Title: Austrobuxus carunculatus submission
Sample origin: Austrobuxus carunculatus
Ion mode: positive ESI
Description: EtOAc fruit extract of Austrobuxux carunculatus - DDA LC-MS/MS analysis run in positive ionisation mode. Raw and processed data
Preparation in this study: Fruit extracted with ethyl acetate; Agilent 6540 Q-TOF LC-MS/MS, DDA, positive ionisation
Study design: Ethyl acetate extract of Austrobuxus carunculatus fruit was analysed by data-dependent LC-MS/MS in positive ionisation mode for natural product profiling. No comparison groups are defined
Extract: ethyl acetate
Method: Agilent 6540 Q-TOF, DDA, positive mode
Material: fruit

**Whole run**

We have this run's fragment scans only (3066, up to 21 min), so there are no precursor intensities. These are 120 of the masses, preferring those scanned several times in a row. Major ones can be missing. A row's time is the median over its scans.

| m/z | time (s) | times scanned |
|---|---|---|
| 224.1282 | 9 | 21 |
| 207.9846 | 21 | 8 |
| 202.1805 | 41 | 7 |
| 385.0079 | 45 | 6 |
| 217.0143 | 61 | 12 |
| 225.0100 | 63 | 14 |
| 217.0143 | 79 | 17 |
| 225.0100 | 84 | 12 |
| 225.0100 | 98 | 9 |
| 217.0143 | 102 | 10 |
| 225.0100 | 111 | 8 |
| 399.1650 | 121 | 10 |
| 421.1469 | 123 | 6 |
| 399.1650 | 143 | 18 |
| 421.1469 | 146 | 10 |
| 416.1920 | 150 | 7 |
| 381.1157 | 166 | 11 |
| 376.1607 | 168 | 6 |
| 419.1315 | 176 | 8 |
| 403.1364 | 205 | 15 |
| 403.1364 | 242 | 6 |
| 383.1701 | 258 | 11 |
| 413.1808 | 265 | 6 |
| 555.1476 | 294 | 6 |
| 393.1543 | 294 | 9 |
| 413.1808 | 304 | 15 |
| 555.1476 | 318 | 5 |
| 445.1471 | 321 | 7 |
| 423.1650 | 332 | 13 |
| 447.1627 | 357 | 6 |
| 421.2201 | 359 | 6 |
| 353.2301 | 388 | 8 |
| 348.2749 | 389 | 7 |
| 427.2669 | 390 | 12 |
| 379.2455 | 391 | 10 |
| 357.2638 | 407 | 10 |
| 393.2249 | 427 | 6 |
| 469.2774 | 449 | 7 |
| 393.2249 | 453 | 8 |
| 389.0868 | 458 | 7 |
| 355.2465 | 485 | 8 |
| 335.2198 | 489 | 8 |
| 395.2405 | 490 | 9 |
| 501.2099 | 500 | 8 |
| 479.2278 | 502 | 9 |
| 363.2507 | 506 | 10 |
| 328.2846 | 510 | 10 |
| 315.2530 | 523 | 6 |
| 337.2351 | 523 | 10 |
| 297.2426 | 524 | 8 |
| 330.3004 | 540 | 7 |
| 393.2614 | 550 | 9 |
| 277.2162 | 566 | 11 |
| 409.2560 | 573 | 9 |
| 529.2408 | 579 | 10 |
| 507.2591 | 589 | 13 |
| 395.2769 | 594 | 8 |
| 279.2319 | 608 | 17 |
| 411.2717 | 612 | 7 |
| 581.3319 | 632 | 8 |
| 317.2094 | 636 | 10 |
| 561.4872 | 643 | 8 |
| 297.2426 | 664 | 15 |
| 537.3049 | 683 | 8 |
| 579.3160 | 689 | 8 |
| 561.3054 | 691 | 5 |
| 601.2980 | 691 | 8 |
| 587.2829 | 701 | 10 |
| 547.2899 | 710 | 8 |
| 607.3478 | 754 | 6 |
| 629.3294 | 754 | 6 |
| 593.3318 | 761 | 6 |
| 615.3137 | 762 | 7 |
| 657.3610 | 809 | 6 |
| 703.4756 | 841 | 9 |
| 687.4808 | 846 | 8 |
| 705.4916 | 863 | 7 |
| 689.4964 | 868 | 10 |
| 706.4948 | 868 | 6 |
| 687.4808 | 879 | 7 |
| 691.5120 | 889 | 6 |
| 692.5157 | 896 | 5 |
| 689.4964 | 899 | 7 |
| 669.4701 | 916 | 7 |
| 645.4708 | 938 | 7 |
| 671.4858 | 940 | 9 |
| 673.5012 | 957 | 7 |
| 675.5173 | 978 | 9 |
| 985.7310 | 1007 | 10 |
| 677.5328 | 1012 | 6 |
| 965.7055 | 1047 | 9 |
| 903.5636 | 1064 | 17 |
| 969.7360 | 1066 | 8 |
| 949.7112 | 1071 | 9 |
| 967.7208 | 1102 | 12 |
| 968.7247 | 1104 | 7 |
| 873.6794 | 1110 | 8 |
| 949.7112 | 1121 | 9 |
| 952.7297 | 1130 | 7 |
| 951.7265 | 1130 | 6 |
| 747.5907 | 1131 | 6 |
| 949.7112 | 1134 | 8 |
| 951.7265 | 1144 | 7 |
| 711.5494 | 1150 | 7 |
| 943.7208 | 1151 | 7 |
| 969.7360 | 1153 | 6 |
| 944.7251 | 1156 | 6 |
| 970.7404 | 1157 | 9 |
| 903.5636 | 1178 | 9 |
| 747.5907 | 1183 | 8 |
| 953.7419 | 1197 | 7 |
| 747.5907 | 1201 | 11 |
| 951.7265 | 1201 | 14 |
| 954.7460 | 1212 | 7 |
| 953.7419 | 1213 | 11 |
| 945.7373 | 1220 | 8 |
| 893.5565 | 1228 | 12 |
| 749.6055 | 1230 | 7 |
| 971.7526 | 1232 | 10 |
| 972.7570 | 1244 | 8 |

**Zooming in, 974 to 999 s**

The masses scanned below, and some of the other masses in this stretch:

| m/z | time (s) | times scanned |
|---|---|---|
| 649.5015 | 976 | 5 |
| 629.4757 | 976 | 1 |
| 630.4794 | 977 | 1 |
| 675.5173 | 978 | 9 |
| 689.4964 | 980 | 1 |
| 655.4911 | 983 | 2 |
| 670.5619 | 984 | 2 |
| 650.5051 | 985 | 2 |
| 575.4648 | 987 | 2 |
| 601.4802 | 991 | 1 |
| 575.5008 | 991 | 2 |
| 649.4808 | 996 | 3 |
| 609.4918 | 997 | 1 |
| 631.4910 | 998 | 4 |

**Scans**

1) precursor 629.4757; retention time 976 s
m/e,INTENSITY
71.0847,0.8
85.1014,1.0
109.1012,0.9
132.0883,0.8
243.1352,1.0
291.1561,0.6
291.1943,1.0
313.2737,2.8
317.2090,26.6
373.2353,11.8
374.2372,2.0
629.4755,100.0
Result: Best ion formula, uncertain: C37H66NaO6+.
Annotated peaks: m/z 629.4755 C37H66NaO6+ precursor; m/z 373.2353 C21H34NaO4+; m/z 317.2090 C18H30NaO3+; m/z 313.2737 C19H37O3+

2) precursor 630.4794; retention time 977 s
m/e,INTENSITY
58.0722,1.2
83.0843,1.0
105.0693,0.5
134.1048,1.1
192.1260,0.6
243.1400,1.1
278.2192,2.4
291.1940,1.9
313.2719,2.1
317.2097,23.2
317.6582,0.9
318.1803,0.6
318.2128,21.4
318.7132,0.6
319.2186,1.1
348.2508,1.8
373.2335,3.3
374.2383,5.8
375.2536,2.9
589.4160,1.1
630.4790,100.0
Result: Composition C37H66NaO6+; not identified further. The selected precursor is its M+1 isotope peak.

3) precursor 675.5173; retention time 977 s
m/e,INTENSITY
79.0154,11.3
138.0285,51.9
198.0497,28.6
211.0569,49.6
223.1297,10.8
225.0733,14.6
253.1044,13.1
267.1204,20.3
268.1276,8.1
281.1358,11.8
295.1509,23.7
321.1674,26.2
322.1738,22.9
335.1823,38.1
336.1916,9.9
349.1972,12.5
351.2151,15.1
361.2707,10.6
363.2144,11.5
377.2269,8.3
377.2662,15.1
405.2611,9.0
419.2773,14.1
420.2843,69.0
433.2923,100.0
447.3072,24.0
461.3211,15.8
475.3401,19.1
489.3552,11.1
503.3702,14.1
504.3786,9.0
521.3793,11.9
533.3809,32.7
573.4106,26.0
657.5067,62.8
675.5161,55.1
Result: Candidate ion formulas, none certain: C39H72NaO7+, score 0.75. If right, neutral C39H72O7, [M+Na]+. Assuming C39H72NaO7+: assigned product ions: 657.5067 C39H70NaO6+, 573.4106 C33H58NaO6+, 533.3809 C30H54NaO6+, 521.3793 C29H54NaO6+, 503.3702 C29H52NaO5+, 489.3552 C28H50NaO5+, 475.3401 C27H48NaO5+, 447.3072 C25H44NaO5+, 433.2923 C24H42NaO5+, 419.2773 C23H40NaO5+, 405.2611 C22H38NaO5+, 377.2662 C21H38NaO4+, 363.2144 C19H32NaO5+, 361.2707 C21H38NaO3+, 349.1972 C18H30NaO5+, 335.1823 C17H28NaO5+, 321.1674 C16H26NaO5+, 295.1509 C14H24NaO5+, 281.1358 C13H22NaO5+, 267.1204 C12H20NaO5+, 253.1044 C11H18NaO5+, 225.0733 C9H14NaO5+, 223.1297 C11H20NaO3+, 211.0569 C8H12NaO5+, 79.0154 C3H4NaO+. Neutral losses: H2O to 657.5067.

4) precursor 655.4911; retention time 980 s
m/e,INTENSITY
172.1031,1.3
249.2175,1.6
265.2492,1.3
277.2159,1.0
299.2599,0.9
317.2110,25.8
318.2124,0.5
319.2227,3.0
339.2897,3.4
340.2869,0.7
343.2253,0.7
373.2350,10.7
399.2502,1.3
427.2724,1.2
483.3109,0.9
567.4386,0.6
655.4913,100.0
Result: Likely formula C39H68O6 ([M+Na]+, ion C39H68NaO6+). Estimated probability 0.91.
Annotated peaks: m/z 655.4913 C39H68NaO6+ precursor; m/z 399.2502 C23H36NaO4+; m/z 373.2350 C21H34NaO4+; m/z 339.2897 C21H39O3+; m/z 317.2110 C20H29O3+; m/z 265.2492 C16H34NaO+

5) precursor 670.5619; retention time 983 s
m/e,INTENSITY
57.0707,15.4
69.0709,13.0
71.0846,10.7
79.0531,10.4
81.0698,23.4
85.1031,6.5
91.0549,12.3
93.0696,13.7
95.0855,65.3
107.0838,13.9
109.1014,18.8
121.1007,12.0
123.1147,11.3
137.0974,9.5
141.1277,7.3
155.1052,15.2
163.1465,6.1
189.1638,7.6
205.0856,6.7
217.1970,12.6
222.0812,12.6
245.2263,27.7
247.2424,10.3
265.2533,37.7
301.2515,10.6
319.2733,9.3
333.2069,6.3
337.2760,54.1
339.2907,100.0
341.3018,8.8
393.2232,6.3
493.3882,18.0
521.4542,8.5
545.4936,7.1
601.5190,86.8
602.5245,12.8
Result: Composition C39H76NO7+; not identified further. Estimated probability 0.91.
Annotated peaks: m/z 545.4936 C36H65O3+; m/z 521.4542 C33H61O4+; m/z 339.2907 C24H37N+•; m/z 337.2760 C24H35N+•; m/z 333.2069 C20H29O4+; m/z 301.2515 C21H33O+; m/z 247.2424 C18H31+; m/z 245.2263 C18H29+; m/z 205.0856 C12H13O3+; m/z 189.1638 C14H21+; m/z 141.1277 C9H17O+; m/z 121.1007 C9H13+; m/z 109.1014 C8H13+; m/z 95.0855 C7H11+; m/z 93.0696 C7H9+; m/z 91.0549 C7H7+; m/z 81.0698 C6H9+; m/z 71.0846 C5H11+; m/z 57.0707 C4H9+

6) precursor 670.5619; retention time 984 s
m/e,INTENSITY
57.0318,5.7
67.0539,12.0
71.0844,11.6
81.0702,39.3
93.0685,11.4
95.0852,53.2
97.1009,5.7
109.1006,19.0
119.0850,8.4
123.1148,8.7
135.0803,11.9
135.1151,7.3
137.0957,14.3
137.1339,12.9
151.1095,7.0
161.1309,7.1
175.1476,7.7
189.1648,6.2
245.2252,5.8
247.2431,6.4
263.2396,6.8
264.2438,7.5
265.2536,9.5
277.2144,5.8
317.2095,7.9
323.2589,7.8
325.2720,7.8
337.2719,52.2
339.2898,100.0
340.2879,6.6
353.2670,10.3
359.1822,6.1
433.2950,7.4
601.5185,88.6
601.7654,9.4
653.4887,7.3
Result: Best ion formula, uncertain: C39H76NO7+.
Annotated peaks: m/z 353.2670 C21H37O4+; m/z 339.2898 C21H39O3+; m/z 323.2589 C20H35O3+; m/z 317.2095 C20H29O3+; m/z 245.2252 C18H29+; m/z 175.1476 C13H19+; m/z 137.0957 C9H13O+; m/z 135.0803 C9H11O+; m/z 119.0850 C9H11+; m/z 109.1006 C8H13+; m/z 97.1009 C7H13+; m/z 95.0852 C7H11+; m/z 81.0702 C6H9+; m/z 67.0539 C5H7+

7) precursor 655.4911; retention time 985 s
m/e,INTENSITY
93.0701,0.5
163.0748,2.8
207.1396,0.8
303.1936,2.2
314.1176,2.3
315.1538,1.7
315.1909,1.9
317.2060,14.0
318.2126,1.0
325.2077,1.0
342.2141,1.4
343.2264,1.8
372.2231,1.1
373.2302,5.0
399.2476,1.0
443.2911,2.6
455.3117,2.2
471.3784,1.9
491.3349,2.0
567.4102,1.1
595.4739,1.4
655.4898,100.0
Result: Composition C39H68NaO6+; not identified further. A better scan would help confirm this.

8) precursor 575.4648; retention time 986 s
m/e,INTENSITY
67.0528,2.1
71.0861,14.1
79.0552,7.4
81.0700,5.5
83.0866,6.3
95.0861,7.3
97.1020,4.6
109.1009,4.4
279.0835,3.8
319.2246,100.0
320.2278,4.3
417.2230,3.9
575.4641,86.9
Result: Likely formula C34H64O5 ([M+Na]+, ion C34H64NaO5+). Estimated probability 0.73.
Annotated peaks: m/z 575.4641 C34H64NaO5+ precursor; m/z 319.2246 C18H32NaO3+; m/z 109.1009 C8H13+; m/z 97.1020 C7H13+; m/z 95.0861 C7H11+; m/z 81.0700 C6H9+; m/z 71.0861 C5H11+

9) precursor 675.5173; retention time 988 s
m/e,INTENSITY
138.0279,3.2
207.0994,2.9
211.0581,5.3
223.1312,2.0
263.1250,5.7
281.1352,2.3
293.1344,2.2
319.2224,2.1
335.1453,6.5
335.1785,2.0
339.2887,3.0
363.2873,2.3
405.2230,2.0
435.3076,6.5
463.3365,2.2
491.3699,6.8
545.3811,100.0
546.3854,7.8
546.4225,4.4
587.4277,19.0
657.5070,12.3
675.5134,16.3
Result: Best ion formula, uncertain: C39H72NaO7+.
Annotated peaks: m/z 675.5134 C39H72NaO7+ precursor; m/z 657.5070 C39H70NaO6+ loss of H2O; m/z 587.4277 C34H60NaO6+ loss of C5H12O; m/z 545.3811 C31H54NaO6+; m/z 491.3699 C28H52NaO5+; m/z 435.3076 C24H44NaO5+; m/z 335.1453 C16H24NaO6+; m/z 263.1250 C13H20NaO4+; m/z 211.0581 C8H12NaO5+

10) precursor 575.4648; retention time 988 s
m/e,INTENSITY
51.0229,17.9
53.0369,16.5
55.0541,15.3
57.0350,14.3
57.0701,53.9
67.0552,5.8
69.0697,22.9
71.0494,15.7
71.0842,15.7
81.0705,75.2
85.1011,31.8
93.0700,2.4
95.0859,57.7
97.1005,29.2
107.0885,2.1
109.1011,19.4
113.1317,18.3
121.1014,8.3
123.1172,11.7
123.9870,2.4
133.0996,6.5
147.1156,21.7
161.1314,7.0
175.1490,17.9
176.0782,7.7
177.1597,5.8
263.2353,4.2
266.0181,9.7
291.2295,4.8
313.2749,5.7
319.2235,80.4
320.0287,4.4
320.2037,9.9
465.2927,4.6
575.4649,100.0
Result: Best ion formula, uncertain: C34H64NaO5+. A better scan would help confirm this. Estimated probability 0.73.
Annotated peaks: m/z 575.4649 C34H64NaO5+ precursor; m/z 319.2235 C18H32NaO3+; m/z 291.2295 C17H32NaO2+; m/z 161.1314 C12H17+; m/z 147.1156 C11H15+; m/z 123.1172 C9H15+; m/z 121.1014 C9H13+; m/z 113.1317 C8H17+; m/z 109.1011 C8H13+; m/z 97.1005 C7H13+; m/z 95.0859 C7H11+; m/z 85.1011 C6H13+; m/z 81.0705 C6H9+; m/z 71.0494 C4H7O+; m/z 69.0697 C5H9+; m/z 57.0701 C4H9+; m/z 55.0541 C4H7+; m/z 51.0229 C4H3+

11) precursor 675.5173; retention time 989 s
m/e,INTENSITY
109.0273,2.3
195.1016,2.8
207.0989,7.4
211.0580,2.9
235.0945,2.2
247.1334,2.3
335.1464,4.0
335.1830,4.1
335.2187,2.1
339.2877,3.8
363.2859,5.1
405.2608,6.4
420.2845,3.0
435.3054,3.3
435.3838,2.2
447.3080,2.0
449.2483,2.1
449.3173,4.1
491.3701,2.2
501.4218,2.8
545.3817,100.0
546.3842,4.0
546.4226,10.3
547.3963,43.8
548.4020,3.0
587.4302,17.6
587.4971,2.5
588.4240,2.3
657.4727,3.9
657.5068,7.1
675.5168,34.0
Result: Best ion formula, uncertain: C39H72NaO7+.
Annotated peaks: m/z 675.5168 C39H72NaO7+ precursor; m/z 657.5068 C39H70NaO6+ loss of H2O; m/z 547.3963 C31H56NaO6+; m/z 545.3817 C31H54NaO6+; m/z 405.2608 C22H38NaO5+; m/z 363.2859 C21H40NaO3+; m/z 335.1830 C17H28NaO5+; m/z 207.0989 C10H16NaO3+

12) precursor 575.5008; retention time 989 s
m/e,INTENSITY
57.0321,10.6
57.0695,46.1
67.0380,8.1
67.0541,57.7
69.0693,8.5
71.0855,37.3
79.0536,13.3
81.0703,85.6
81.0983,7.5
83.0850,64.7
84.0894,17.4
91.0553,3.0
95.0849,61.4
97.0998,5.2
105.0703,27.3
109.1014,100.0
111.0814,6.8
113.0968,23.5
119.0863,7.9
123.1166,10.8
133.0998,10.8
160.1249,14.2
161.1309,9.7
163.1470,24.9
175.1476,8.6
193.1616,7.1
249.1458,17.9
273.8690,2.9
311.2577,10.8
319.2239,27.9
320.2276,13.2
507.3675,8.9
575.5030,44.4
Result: Likely formula C37H68O5 ([M+H-H2O]+, ion C37H67O4+). Estimated probability 0.83. Likely class: Glycerolipids. A better scan would help confirm this.
Annotated peaks: m/z 575.5030 C37H67O4+ precursor; m/z 311.2577 C19H35O3+; m/z 175.1476 C13H19+; m/z 163.1470 C12H19+; m/z 160.1249 C12H16+•; m/z 123.1166 C9H15+; m/z 119.0863 C9H11+; m/z 113.0968 C7H13O+; m/z 109.1014 C8H13+; m/z 105.0703 C8H9+; m/z 95.0849 C7H11+; m/z 83.0850 C6H11+; m/z 81.0703 C6H9+; m/z 79.0536 C6H7+; m/z 71.0855 C5H11+; m/z 69.0693 C5H9+; m/z 67.0541 C5H7+; m/z 57.0695 C4H9+

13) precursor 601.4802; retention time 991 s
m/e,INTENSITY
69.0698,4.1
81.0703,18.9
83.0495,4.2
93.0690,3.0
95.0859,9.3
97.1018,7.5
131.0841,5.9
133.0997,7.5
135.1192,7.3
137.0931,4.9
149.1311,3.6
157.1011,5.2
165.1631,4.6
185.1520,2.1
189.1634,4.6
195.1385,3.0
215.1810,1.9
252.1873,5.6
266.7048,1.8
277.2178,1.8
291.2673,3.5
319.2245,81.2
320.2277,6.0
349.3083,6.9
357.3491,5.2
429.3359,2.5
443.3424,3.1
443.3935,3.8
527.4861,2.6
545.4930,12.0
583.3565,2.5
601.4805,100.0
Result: Low-mass fragments fit 165.1631 C12H21+, 157.1011 C12H13+, 95.0859 C7H11+, 83.0495 C5H7O+, 81.0703 C6H9+, 69.0698 C5H9+.

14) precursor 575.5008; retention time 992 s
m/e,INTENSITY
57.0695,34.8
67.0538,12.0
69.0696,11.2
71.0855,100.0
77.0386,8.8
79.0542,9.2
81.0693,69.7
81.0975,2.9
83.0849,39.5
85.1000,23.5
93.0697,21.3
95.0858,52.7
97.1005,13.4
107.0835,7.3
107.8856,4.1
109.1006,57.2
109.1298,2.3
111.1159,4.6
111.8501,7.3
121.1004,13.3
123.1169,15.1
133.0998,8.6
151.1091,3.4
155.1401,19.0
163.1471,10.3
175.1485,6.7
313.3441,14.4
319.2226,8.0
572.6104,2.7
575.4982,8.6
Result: Likely formula C37H68O5 ([M+H-H2O]+, ion C37H67O4+). Estimated probability 0.91.
Annotated peaks: m/z 575.4982 C37H67O4+ precursor; m/z 175.1485 C13H19+; m/z 163.1471 C12H19+; m/z 123.1169 C9H15+; m/z 121.1004 C9H13+; m/z 111.1159 C8H15+; m/z 109.1006 C8H13+; m/z 97.1005 C7H13+; m/z 95.0858 C7H11+; m/z 93.0697 C7H9+; m/z 83.0849 C6H11+; m/z 81.0693 C6H9+; m/z 79.0542 C6H7+; m/z 77.0386 C6H5+; m/z 71.0855 C5H11+; m/z 69.0696 C5H9+; m/z 67.0538 C5H7+; m/z 57.0695 C4H9+

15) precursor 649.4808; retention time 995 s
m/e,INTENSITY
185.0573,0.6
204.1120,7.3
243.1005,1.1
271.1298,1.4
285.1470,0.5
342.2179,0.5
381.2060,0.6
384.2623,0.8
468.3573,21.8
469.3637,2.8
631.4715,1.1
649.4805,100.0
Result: Best ion formula, uncertain: C40H66NaO5+. Estimated probability 0.66.
Annotated peaks: m/z 649.4805 C40H66NaO5+ precursor; m/z 469.3637 C29H50NaO3+; m/z 468.3573 C29H49NaO3+•; m/z 271.1298 C15H20NaO3+; m/z 243.1005 C15H15O3+

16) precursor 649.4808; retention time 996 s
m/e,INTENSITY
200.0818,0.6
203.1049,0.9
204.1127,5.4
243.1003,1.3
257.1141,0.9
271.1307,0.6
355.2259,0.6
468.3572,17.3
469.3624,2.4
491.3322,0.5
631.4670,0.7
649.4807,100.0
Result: Best ion formula, uncertain: C40H66NaO5+. Estimated probability 0.66.
Annotated peaks: m/z 649.4807 C40H66NaO5+ precursor; m/z 631.4670 C40H64NaO4+ loss of H2O; m/z 468.3572 C29H49NaO3+•; m/z 257.1141 C14H18NaO3+; m/z 243.1003 C15H15O3+; m/z 203.1049 C11H16NaO2+

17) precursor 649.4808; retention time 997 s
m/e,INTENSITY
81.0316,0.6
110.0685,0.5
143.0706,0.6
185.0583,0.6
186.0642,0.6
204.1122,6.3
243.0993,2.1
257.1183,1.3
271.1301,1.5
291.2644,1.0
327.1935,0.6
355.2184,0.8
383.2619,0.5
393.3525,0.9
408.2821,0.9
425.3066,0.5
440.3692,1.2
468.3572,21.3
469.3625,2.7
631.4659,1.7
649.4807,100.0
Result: Best ion formula, uncertain: C40H66NaO5+. Estimated probability 0.66.
Annotated peaks: m/z 649.4807 C40H66NaO5+ precursor; m/z 468.3572 C29H49NaO3+•; m/z 393.3525 C29H45+; m/z 291.2644 C18H36NaO+; m/z 271.1301 C15H20NaO3+; m/z 243.0993 C13H16NaO3+

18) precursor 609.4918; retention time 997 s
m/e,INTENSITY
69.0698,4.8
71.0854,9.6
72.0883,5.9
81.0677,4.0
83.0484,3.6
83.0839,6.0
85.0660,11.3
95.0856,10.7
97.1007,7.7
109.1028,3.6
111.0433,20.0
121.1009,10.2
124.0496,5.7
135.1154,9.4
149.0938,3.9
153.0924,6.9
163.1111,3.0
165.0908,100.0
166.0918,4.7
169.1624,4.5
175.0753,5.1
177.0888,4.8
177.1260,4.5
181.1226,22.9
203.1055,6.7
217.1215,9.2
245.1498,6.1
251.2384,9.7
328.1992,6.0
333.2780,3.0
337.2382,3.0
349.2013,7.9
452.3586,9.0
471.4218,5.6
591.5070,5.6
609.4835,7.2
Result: Low-mass fragments fit 121.1009 C9H13+, 97.1007 C7H13+, 95.0856 C7H11+, 71.0854 C5H11+.

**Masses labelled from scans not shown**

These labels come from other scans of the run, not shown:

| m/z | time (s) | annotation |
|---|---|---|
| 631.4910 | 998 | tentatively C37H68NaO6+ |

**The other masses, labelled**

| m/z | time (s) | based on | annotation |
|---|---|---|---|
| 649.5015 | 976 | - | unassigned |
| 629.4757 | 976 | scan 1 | tentatively C37H66NaO6+ |
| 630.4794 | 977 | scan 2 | perhaps an isotope peak of C37H66NaO6+ |
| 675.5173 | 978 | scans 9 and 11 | tentatively C39H72NaO7+ |
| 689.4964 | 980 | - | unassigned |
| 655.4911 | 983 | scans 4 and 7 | probably C39H68O6 [M+Na]+ |
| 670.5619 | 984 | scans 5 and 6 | C39H76NO7+ |
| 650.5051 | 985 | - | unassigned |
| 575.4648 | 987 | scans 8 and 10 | probably C34H64O5 [M+Na]+ |
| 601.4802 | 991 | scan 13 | unassigned |
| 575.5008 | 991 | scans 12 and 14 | probably C37H68O5 [M+H-H2O]+ |
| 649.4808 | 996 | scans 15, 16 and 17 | tentatively C40H66NaO5+ |
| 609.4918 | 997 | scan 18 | unassigned |